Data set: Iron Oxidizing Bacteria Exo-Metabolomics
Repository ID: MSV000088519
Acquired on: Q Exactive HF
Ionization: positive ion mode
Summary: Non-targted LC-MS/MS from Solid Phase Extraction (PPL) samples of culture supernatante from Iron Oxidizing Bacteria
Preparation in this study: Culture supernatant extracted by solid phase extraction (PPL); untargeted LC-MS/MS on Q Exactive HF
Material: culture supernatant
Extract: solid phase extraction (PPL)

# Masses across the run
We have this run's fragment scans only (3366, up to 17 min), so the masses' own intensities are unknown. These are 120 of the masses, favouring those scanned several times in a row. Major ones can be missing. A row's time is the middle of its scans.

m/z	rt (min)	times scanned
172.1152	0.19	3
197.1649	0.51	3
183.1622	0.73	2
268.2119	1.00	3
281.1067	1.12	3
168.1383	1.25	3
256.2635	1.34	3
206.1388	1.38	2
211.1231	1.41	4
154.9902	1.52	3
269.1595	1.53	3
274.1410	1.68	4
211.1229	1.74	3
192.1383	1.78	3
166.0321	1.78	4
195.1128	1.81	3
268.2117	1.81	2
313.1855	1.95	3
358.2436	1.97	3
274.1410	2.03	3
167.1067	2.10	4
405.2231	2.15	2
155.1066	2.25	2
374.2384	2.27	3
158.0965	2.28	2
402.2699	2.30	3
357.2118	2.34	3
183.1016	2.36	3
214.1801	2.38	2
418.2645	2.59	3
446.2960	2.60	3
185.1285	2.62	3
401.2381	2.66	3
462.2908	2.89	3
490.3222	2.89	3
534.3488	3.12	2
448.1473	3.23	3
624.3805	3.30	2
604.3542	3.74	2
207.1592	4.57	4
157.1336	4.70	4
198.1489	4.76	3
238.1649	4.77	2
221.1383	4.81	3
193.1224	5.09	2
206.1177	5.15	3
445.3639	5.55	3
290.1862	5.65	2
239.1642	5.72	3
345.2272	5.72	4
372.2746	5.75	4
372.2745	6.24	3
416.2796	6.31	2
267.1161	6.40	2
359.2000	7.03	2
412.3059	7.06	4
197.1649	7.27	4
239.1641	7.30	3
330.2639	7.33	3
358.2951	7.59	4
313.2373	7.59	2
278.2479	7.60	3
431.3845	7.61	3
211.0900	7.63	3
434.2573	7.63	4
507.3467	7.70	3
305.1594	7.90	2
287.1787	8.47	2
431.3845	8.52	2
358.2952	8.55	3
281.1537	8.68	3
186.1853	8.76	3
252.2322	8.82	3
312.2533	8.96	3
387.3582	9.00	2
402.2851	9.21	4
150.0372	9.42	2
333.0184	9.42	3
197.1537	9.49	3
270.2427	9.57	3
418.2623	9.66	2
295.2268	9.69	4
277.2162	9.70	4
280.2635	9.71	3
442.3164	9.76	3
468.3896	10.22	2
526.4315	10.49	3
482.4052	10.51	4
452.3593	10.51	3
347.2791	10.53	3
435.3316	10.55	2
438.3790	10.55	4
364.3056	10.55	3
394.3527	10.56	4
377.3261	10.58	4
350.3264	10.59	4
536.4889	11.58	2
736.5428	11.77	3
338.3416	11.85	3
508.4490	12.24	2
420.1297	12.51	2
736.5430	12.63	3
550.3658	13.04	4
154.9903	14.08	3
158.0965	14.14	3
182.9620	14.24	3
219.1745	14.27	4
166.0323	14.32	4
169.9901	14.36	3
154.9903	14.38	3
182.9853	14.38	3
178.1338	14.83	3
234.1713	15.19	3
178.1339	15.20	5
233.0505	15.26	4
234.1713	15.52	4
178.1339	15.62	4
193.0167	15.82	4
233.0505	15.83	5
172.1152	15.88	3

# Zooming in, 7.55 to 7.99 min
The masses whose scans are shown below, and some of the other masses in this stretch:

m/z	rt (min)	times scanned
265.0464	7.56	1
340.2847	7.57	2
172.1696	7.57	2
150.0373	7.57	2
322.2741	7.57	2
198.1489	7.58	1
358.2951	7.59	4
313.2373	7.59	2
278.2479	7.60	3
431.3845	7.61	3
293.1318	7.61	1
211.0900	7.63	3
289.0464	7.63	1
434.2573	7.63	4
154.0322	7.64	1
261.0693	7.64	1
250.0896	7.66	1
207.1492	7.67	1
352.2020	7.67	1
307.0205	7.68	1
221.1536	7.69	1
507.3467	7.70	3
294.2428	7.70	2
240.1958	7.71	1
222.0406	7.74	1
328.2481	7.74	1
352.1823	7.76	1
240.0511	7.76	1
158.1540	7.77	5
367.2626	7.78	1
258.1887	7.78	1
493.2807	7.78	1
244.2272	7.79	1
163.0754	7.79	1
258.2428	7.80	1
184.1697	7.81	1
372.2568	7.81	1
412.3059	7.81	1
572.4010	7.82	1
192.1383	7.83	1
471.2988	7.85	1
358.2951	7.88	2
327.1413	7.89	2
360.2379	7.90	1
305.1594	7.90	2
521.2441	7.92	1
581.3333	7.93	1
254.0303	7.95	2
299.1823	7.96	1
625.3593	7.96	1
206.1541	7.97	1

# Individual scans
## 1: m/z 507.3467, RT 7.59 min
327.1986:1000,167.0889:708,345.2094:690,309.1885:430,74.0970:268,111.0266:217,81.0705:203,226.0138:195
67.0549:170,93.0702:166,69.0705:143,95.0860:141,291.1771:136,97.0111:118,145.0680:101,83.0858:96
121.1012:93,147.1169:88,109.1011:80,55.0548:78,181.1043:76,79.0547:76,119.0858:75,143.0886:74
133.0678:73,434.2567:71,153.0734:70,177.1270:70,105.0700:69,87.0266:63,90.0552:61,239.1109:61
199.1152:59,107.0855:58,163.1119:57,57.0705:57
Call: Low-mass fragments fit 163.1119 C11H15O+, 147.1169 C11H15+, 121.1012 C9H13+, 119.0858 C9H11+, 109.1011 C8H13+, 107.0855 C8H11+, 105.0700 C8H9+, 95.0860 C7H11+, 93.0702 C7H9+, 90.0552 C3H8NO2+, 83.0858 C6H11+, 81.0705 C6H9+, 79.0547 C6H7+, 74.0970 C4H12N+, 69.0705 C5H9+, 67.0549 C5H7+, 55.0548 C4H7+.

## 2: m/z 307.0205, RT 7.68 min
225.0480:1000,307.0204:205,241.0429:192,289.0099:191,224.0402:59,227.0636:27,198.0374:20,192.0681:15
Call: Likely formula C13H10N2O3S2 ([M+H]+, ion C13H11N2O3S2+). Confidence 0.99.
Assigned peaks:
  225.0480 C13H9N2S+ (loss of H2O3S)
  241.0429 C13H9N2OS+ (loss of H2O2S)
  289.0099 C13H9N2O2S2+ (loss of H2O)
  307.0204 C13H11N2O3S2+ (precursor)

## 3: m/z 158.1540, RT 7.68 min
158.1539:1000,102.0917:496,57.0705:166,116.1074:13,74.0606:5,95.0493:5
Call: Likely formula C9H19NO ([M+H]+, ion C9H20NO+). Confidence 0.98.
Assigned peaks:
  57.0705 C4H9+
  102.0917 C5H12NO+ (loss of C4H8)
  158.1539 C9H20NO+ (precursor)

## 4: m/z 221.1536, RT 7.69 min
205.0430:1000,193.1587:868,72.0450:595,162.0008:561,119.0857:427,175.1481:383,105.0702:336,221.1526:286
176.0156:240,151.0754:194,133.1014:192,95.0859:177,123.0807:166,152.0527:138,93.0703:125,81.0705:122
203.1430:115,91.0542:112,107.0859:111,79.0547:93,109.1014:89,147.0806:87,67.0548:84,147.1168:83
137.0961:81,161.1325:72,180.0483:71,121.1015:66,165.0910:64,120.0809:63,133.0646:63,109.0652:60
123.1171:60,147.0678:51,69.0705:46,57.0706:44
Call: Ion formula C14H21O2+; adduct and structure open. Confidence 0.99.
Assigned peaks:
  57.0706 C4H9+
  67.0548 C5H7+
  69.0705 C5H9+
  79.0547 C6H7+
  81.0705 C6H9+
  91.0542 C7H7+
  93.0703 C7H9+
  95.0859 C7H11+
  105.0702 C8H9+
  107.0859 C8H11+
  109.0652 C7H9O+
  109.1014 C8H13+
  119.0857 C9H11+
  121.1015 C9H13+
  123.0807 C8H11O+ (loss of C6H10O)
  123.1171 C9H15+ (loss of C5H6O2)
  133.0646 C9H9O+ (loss of C5H12O)
  133.1014 C10H13+ (loss of C4H8O2)
  137.0961 C9H13O+ (loss of C5H8O)
  147.0806 C10H11O+ (loss of C4H10O)
  147.1168 C11H15+ (loss of C3H6O2)
  151.0754 C9H11O2+ (loss of C5H10)
  161.1325 C12H17+ (loss of C2H4O2)
  165.0910 C10H13O2+ (loss of C4H8)
  175.1481 C13H19+ (loss of CH2O2)
  193.1587 C13H21O+ (loss of CO)
  203.1430 C14H19O+ (loss of H2O)
  221.1526 C14H21O2+ (precursor)
Possible structures for C14H20O2 [M+H]+ (probability):
  0.05 Oblongolide, CC1CCC2C(C=CC3COC(=O)C32C)C1
  0.95 other

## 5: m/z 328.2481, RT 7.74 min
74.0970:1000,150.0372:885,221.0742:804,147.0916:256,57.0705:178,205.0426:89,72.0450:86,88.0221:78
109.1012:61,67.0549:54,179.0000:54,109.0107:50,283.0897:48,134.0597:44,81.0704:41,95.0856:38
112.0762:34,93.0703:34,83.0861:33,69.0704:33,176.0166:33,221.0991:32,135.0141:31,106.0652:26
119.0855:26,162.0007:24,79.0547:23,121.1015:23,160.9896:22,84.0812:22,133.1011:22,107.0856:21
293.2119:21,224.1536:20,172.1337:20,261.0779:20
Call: Best ion formula, uncertain: C18H34NO4+. Some main peaks are unassigned, so the spectrum may be mixed.

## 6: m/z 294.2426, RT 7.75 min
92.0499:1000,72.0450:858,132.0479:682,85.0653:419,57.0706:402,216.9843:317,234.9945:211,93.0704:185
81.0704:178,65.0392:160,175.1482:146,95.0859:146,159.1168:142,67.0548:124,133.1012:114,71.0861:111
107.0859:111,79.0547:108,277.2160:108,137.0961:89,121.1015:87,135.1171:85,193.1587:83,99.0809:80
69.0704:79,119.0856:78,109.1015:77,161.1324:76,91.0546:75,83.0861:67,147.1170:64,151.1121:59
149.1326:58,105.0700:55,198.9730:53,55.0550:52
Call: Ion formula C18H32NO2+; adduct and structure open. Confidence 1.00.
Assigned peaks:
  55.0550 C4H7+
  57.0706 C4H9+
  65.0392 C5H5+
  67.0548 C5H7+
  69.0704 C5H9+
  71.0861 C5H11+
  79.0547 C6H7+
  81.0704 C6H9+
  83.0861 C6H11+
  85.0653 C5H9O+
  91.0546 C7H7+
  93.0704 C7H9+
  95.0859 C7H11+
  99.0809 C6H11O+
  105.0700 C8H9+
  107.0859 C8H11+
  109.1015 C8H13+
  119.0856 C9H11+
  121.1015 C9H13+
  133.1012 C10H13+
  135.1171 C10H15+
  137.0961 C9H13O+
  147.1170 C11H15+
  149.1326 C11H17+
  151.1121 C10H15O+
  159.1168 C12H15+
  161.1324 C12H17+
  175.1482 C13H19+
  193.1587 C13H21O+
  277.2160 C18H29O2+ (loss of NH3)

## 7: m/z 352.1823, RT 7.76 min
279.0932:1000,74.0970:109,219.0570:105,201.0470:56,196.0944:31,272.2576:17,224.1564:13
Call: Low-mass fragments fit 74.0970 C4H12N+. Formula candidates: C21H23FN3O+ 0.25.

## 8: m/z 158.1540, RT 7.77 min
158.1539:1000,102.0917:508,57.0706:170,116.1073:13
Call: Likely formula C9H19NO ([M+H]+, ion C9H20NO+). Confidence 0.98.
Assigned peaks:
  57.0706 C4H9+
  102.0917 C5H12NO+ (loss of C4H8)
  158.1539 C9H20NO+ (precursor)

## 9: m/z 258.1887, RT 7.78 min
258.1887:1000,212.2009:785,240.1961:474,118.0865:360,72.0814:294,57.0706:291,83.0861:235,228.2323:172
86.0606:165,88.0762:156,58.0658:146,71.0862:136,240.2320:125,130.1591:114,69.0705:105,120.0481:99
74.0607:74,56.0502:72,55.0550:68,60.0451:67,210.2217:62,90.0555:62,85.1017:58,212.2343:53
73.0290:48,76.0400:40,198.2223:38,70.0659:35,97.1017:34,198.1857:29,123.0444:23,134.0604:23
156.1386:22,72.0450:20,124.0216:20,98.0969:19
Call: Low-mass fragments fit 130.1591 C8H20N+, 88.0762 C4H10NO+, 86.0606 C4H8NO+, 85.1017 C6H13+, 83.0861 C6H11+, 74.0607 C3H8NO+, 72.0814 C4H10N+, 71.0862 C5H11+, 69.0705 C5H9+.

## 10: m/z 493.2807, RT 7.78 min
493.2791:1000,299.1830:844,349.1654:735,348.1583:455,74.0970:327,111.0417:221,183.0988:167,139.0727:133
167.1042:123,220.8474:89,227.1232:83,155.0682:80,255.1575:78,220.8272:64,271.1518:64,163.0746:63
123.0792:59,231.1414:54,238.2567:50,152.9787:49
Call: Likely formula C22H46O8S ([M+Na]+, ion C22H46NaO8S+). Confidence 0.75.
Assigned peaks:
  111.0417 C4H8NaO2+
  123.0792 C6H12NaO+
  139.0727 C6H12NaO2+
  155.0682 C6H12NaO3+
  167.1042 C8H16NaO2+
  183.0988 C8H16NaO3+
  231.1414 C12H23O2S+
  255.1575 C12H24NaO4+
  299.1830 C14H28NaO5+
  493.2791 C22H46NaO8S+ (precursor)
Possible structures for C22H46O8S [M+Na]+ (probability):
  0.19 CCCCOCCOCCOCCOCCOCCS(=O)CCOCCOCCCC (in silico)
  0.81 other

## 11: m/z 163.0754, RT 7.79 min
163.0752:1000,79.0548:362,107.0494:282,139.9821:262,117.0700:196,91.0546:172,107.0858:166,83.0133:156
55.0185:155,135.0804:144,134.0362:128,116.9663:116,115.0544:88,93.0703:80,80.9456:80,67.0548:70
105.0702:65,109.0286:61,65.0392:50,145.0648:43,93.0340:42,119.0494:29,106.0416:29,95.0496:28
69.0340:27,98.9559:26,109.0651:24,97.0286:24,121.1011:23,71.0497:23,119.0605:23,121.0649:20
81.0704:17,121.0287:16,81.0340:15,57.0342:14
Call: Ion formula C10H11O2+; adduct and structure open. Confidence 1.00.
Assigned peaks:
  55.0185 C3H3O+
  65.0392 C5H5+ (loss of C5H6O2)
  67.0548 C5H7+ (loss of C5H4O2)
  69.0340 C4H5O+ (loss of C6H6O)
  71.0497 C4H7O+ (loss of C6H4O)
  79.0548 C6H7+ (loss of C4H4O2)
  81.0340 C5H5O+ (loss of C5H6O)
  81.0704 C6H9+ (loss of C4H2O2)
  83.0133 C4H3O2+ (loss of C6H8)
  91.0546 C7H7+ (loss of C3H4O2)
  93.0340 C6H5O+ (loss of C4H6O)
  93.0703 C7H9+ (loss of C3H2O2)
  95.0496 C6H7O+ (loss of C4H4O)
  97.0286 C5H5O2+ (loss of C5H6)
  105.0702 C8H9+ (loss of C2H2O2)
  107.0494 C7H7O+ (loss of C3H4O)
  107.0858 C8H11+ (loss of C2O2)
  109.0286 C6H5O2+ (loss of C4H6)
  109.0651 C7H9O+ (loss of C3H2O)
  115.0544 C9H7+ (loss of CH4O2)
  117.0700 C9H9+ (loss of CH2O2)
  119.0494 C8H7O+ (loss of C2H4O)
  121.0287 C7H5O2+ (loss of C3H6)
  121.0649 C8H9O+ (loss of C2H2O)
  134.0362 C8H6O2+•
  135.0804 C9H11O+ (loss of CO)
  145.0648 C10H9O+ (loss of H2O)
  163.0752 C10H11O2+ (precursor)

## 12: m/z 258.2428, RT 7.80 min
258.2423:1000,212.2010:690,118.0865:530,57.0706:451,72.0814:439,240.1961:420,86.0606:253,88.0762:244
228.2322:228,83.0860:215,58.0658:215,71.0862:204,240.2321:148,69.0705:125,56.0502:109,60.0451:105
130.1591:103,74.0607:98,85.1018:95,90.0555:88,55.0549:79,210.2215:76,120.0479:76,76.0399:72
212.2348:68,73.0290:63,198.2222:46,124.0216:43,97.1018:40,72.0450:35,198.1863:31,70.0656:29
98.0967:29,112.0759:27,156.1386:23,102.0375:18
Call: Ion formula C15H32NO2+; adduct and structure open. Confidence 0.98.
Assigned peaks:
  55.0549 C4H7+
  56.0502 C3H6N+
  57.0706 C4H9+
  58.0658 C3H8N+
  60.0451 C2H6NO+
  69.0705 C5H9+
  70.0656 C4H8N+
  71.0862 C5H11+
  72.0450 C3H6NO+
  72.0814 C4H10N+
  73.0290 C3H5O2+
  74.0607 C3H8NO+
  76.0399 C2H6NO2+
  83.0860 C6H11+
  85.1018 C6H13+
  86.0606 C4H8NO+
  88.0762 C4H10NO+
  90.0555 C3H8NO2+
  97.1018 C7H13+
  98.0967 C6H12N+
  118.0865 C5H12NO2+
  130.1591 C8H20N+
  198.1863 C12H24NO+ (loss of C3H8O)
  198.2222 C13H28N+ (loss of C2H4O2)
  210.2215 C14H28N+ (loss of CH4O2)
  212.2010 C13H26NO+ (loss of C2H6O)
  228.2322 C14H30NO+ (loss of CH2O)
  240.2321 C15H30NO+ (loss of H2O)
  258.2423 C15H32NO2+ (precursor)

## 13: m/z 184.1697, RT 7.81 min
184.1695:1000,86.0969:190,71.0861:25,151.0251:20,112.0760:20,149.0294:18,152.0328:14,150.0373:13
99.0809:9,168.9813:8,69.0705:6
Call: Likely formula C11H21NO ([M+H]+, ion C11H22NO+). Confidence 0.96.
Assigned peaks:
  71.0861 C5H11+
  86.0969 C5H12N+ (loss of C6H10O)
  99.0809 C6H11O+ (loss of C5H11N)
  112.0760 C6H10NO+ (loss of C5H12)
  184.1695 C11H22NO+ (precursor)
Possible structures for C11H21NO [M+H]+ (probability):
  0.43 1-piperidin-1-ylhexan-1-one, CCCCCC(=O)N1CCCCC1
  0.57 other

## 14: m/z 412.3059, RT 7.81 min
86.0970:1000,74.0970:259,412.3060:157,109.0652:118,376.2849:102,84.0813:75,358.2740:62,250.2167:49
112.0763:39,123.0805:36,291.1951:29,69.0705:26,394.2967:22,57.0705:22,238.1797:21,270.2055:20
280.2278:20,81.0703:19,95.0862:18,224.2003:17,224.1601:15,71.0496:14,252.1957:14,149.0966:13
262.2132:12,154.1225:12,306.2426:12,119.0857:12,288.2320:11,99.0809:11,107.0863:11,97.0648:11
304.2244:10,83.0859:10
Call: Likely formula C23H41NO5 ([M+H]+, ion C23H42NO5+). Confidence 0.76.
Assigned peaks:
  74.0970 C4H12N+
  84.0813 C5H10N+
  86.0970 C5H12N+
  109.0652 C7H9O+
  250.2167 C16H28NO+
  358.2740 C23H36NO2+ (loss of 3 H2O)
  376.2849 C23H38NO3+ (loss of 2 H2O)
  412.3060 C23H42NO5+ (precursor)

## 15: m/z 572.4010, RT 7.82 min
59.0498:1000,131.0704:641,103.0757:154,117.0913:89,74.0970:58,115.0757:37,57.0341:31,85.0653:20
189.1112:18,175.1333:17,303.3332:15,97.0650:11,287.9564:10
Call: Likely formula C27H54O11 ([M+NH4]+, ion C27H58NO11+). Confidence 0.98.
Assigned peaks:
  59.0498 C3H7O+
  103.0757 C5H11O2+
  117.0913 C6H13O2+
  131.0704 C6H11O3+
Possible structures for C27H54O11 [M+NH4]+ (probability):
  0.10 CC(O)COC(C)COC(C)COC(C)COC(C)COC(C)COC(C)COC(C)COC(C)C(=O)O (in silico)
  0.08 CC(O)COC(C)COC(C)COC(C)C(=O)OC(C)COC(C)COC(C)COC(C)COC(C)CO
  0.07 CC(O)COC(C)COC(C)COC(C)COC(C)COC(C)COC(C)COC(C)COCCC(=O)O
  0.75 other

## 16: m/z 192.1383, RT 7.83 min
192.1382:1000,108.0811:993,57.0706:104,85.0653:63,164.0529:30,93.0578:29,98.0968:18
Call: Likely formula C12H17NO ([M+H]+, ion C12H18NO+). Confidence 0.96. Class: Benzene and substituted derivatives.
Assigned peaks:
  57.0706 C4H9+
  85.0653 C5H9O+
  108.0811 C7H10N+ (loss of C5H8O)
  192.1382 C12H18NO+ (precursor)
Possible structures for C12H17NO [M+H]+ (probability):
  0.22 N-(4-methylphenyl)pentanamide, CCCCC(=O)Nc1ccc(C)cc1
  0.15 3-methyl-N-(4-methylphenyl)butanamide, Cc1ccc(NC(=O)CC(C)C)cc1
  0.63 other

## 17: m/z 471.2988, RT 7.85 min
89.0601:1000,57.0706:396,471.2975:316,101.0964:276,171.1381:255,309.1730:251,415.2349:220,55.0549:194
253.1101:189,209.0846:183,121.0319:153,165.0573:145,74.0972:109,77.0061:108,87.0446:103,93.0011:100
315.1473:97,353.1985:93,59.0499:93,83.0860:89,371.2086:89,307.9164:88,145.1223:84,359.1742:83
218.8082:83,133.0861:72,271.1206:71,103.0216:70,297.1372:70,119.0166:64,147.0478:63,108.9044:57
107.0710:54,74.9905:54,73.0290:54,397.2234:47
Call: Appears at about the same time as scan 10, and the two masses fit one molecule, C22H46O8S, as [M+Na]+ there and [M+H]+ here. That would make the ion C22H47O8S+.
Assigned peaks:
  55.0549 C4H7+
  57.0706 C4H9+
  59.0499 C3H7O+
  73.0290 C3H5O2+
  74.9905 C2H3OS+
  77.0061 C2H5OS+
  83.0860 C6H11+
  87.0446 C4H7O2+
  89.0601 C4H9O2+
  93.0011 C2H5O2S+
  101.0964 C6H13O+
  103.0216 C4H7OS+
  107.0710 C4H11O3+
  119.0166 C4H7O2S+
  121.0319 C4H9O2S+
  133.0861 C6H13O3+
  145.1223 C8H17O2+
  147.0478 C6H11O2S+
  171.1381 C10H19O2+
  209.0846 C8H17O4S+
  297.1372 C12H25O6S+
  309.1730 C14H29O5S+
  315.1473 C12H27O7S+
  359.1742 C14H31O8S+
  471.2975 C22H47O8S+ (precursor)

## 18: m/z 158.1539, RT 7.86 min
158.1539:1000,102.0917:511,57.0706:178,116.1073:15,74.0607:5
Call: Likely formula C9H19NO ([M+H]+, ion C9H20NO+). Confidence 0.98.
Assigned peaks:
  57.0706 C4H9+
  102.0917 C5H12NO+ (loss of C4H8)
  158.1539 C9H20NO+ (precursor)

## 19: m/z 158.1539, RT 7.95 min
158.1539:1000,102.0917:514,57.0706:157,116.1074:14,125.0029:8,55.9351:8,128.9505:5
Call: Likely formula C9H19NO ([M+H]+, ion C9H20NO+). Confidence 0.98.
Assigned peaks:
  57.0706 C4H9+
  102.0917 C5H12NO+ (loss of C4H8)
  158.1539 C9H20NO+ (precursor)

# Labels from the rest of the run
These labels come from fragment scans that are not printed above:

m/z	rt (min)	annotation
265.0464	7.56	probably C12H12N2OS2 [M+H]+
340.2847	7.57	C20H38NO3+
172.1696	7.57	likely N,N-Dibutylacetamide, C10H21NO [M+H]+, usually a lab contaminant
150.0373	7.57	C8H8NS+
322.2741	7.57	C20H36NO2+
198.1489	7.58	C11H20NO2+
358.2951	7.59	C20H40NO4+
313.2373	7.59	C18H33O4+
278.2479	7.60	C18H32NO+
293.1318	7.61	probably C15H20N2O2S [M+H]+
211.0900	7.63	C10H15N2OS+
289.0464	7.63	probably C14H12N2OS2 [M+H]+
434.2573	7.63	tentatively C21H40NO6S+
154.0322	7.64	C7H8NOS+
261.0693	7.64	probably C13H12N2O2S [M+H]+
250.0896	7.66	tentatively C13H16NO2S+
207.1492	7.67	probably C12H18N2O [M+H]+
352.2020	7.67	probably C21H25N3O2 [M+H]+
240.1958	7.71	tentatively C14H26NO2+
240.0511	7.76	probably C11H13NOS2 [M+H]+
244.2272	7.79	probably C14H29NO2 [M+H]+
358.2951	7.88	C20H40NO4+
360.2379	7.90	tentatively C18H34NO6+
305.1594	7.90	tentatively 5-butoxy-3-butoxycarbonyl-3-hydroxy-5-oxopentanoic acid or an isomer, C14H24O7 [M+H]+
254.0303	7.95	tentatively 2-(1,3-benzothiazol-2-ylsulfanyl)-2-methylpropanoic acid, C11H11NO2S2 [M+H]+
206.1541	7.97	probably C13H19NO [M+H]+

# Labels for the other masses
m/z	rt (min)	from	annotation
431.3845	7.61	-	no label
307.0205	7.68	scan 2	probably C13H10N2O3S2 [M+H]+
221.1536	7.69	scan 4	C14H21O2+
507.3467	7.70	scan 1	no label
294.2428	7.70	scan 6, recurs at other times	C18H32NO2+ (perhaps background, or a peak's tail)
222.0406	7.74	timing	probably [M+H-H2O]+ of the molecule that gives 240.0511 (C11H13NOS2)
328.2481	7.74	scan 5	tentatively C18H34NO4+ (the spectrum may be mixed)
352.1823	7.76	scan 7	no label
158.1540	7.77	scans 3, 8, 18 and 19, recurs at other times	probably C9H19NO [M+H]+ (perhaps background, or a peak's tail)
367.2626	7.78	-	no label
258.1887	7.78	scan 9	no label
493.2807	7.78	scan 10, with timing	probably [M+Na]+ of the molecule that gives 471.2988 (C22H46O8S)
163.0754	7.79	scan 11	C10H11O2+
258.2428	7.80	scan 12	C15H32NO2+
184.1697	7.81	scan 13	probably C11H21NO [M+H]+
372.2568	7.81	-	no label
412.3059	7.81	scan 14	probably C23H41NO5 [M+H]+
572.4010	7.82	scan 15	probably C27H54O11 [M+NH4]+
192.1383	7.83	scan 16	probably C12H17NO [M+H]+
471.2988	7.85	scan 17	probably C22H46O8S [M+H]+
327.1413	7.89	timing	probably [M+Na]+ of the molecule that gives 305.1594 (C14H24O7)
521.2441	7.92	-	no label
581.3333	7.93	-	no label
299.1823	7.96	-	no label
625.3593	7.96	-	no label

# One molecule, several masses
- At 7.76 min, 2 masses probably come from one molecule, C11H13NOS2: 240.0511 [M+H]+ and 222.0406 [M+H-H2O]+.
- At 7.85 min, 2 masses probably come from one molecule, C22H46O8S: 471.2988 [M+H]+ and 493.2807 [M+Na]+.
- At 7.90 min, 2 masses probably come from one molecule, tentatively 5-butoxy-3-butoxycarbonyl-3-hydroxy-5-oxopentanoic acid or an isomer (C14H24O7): 305.1594 [M+H]+ and 327.1413 [M+Na]+.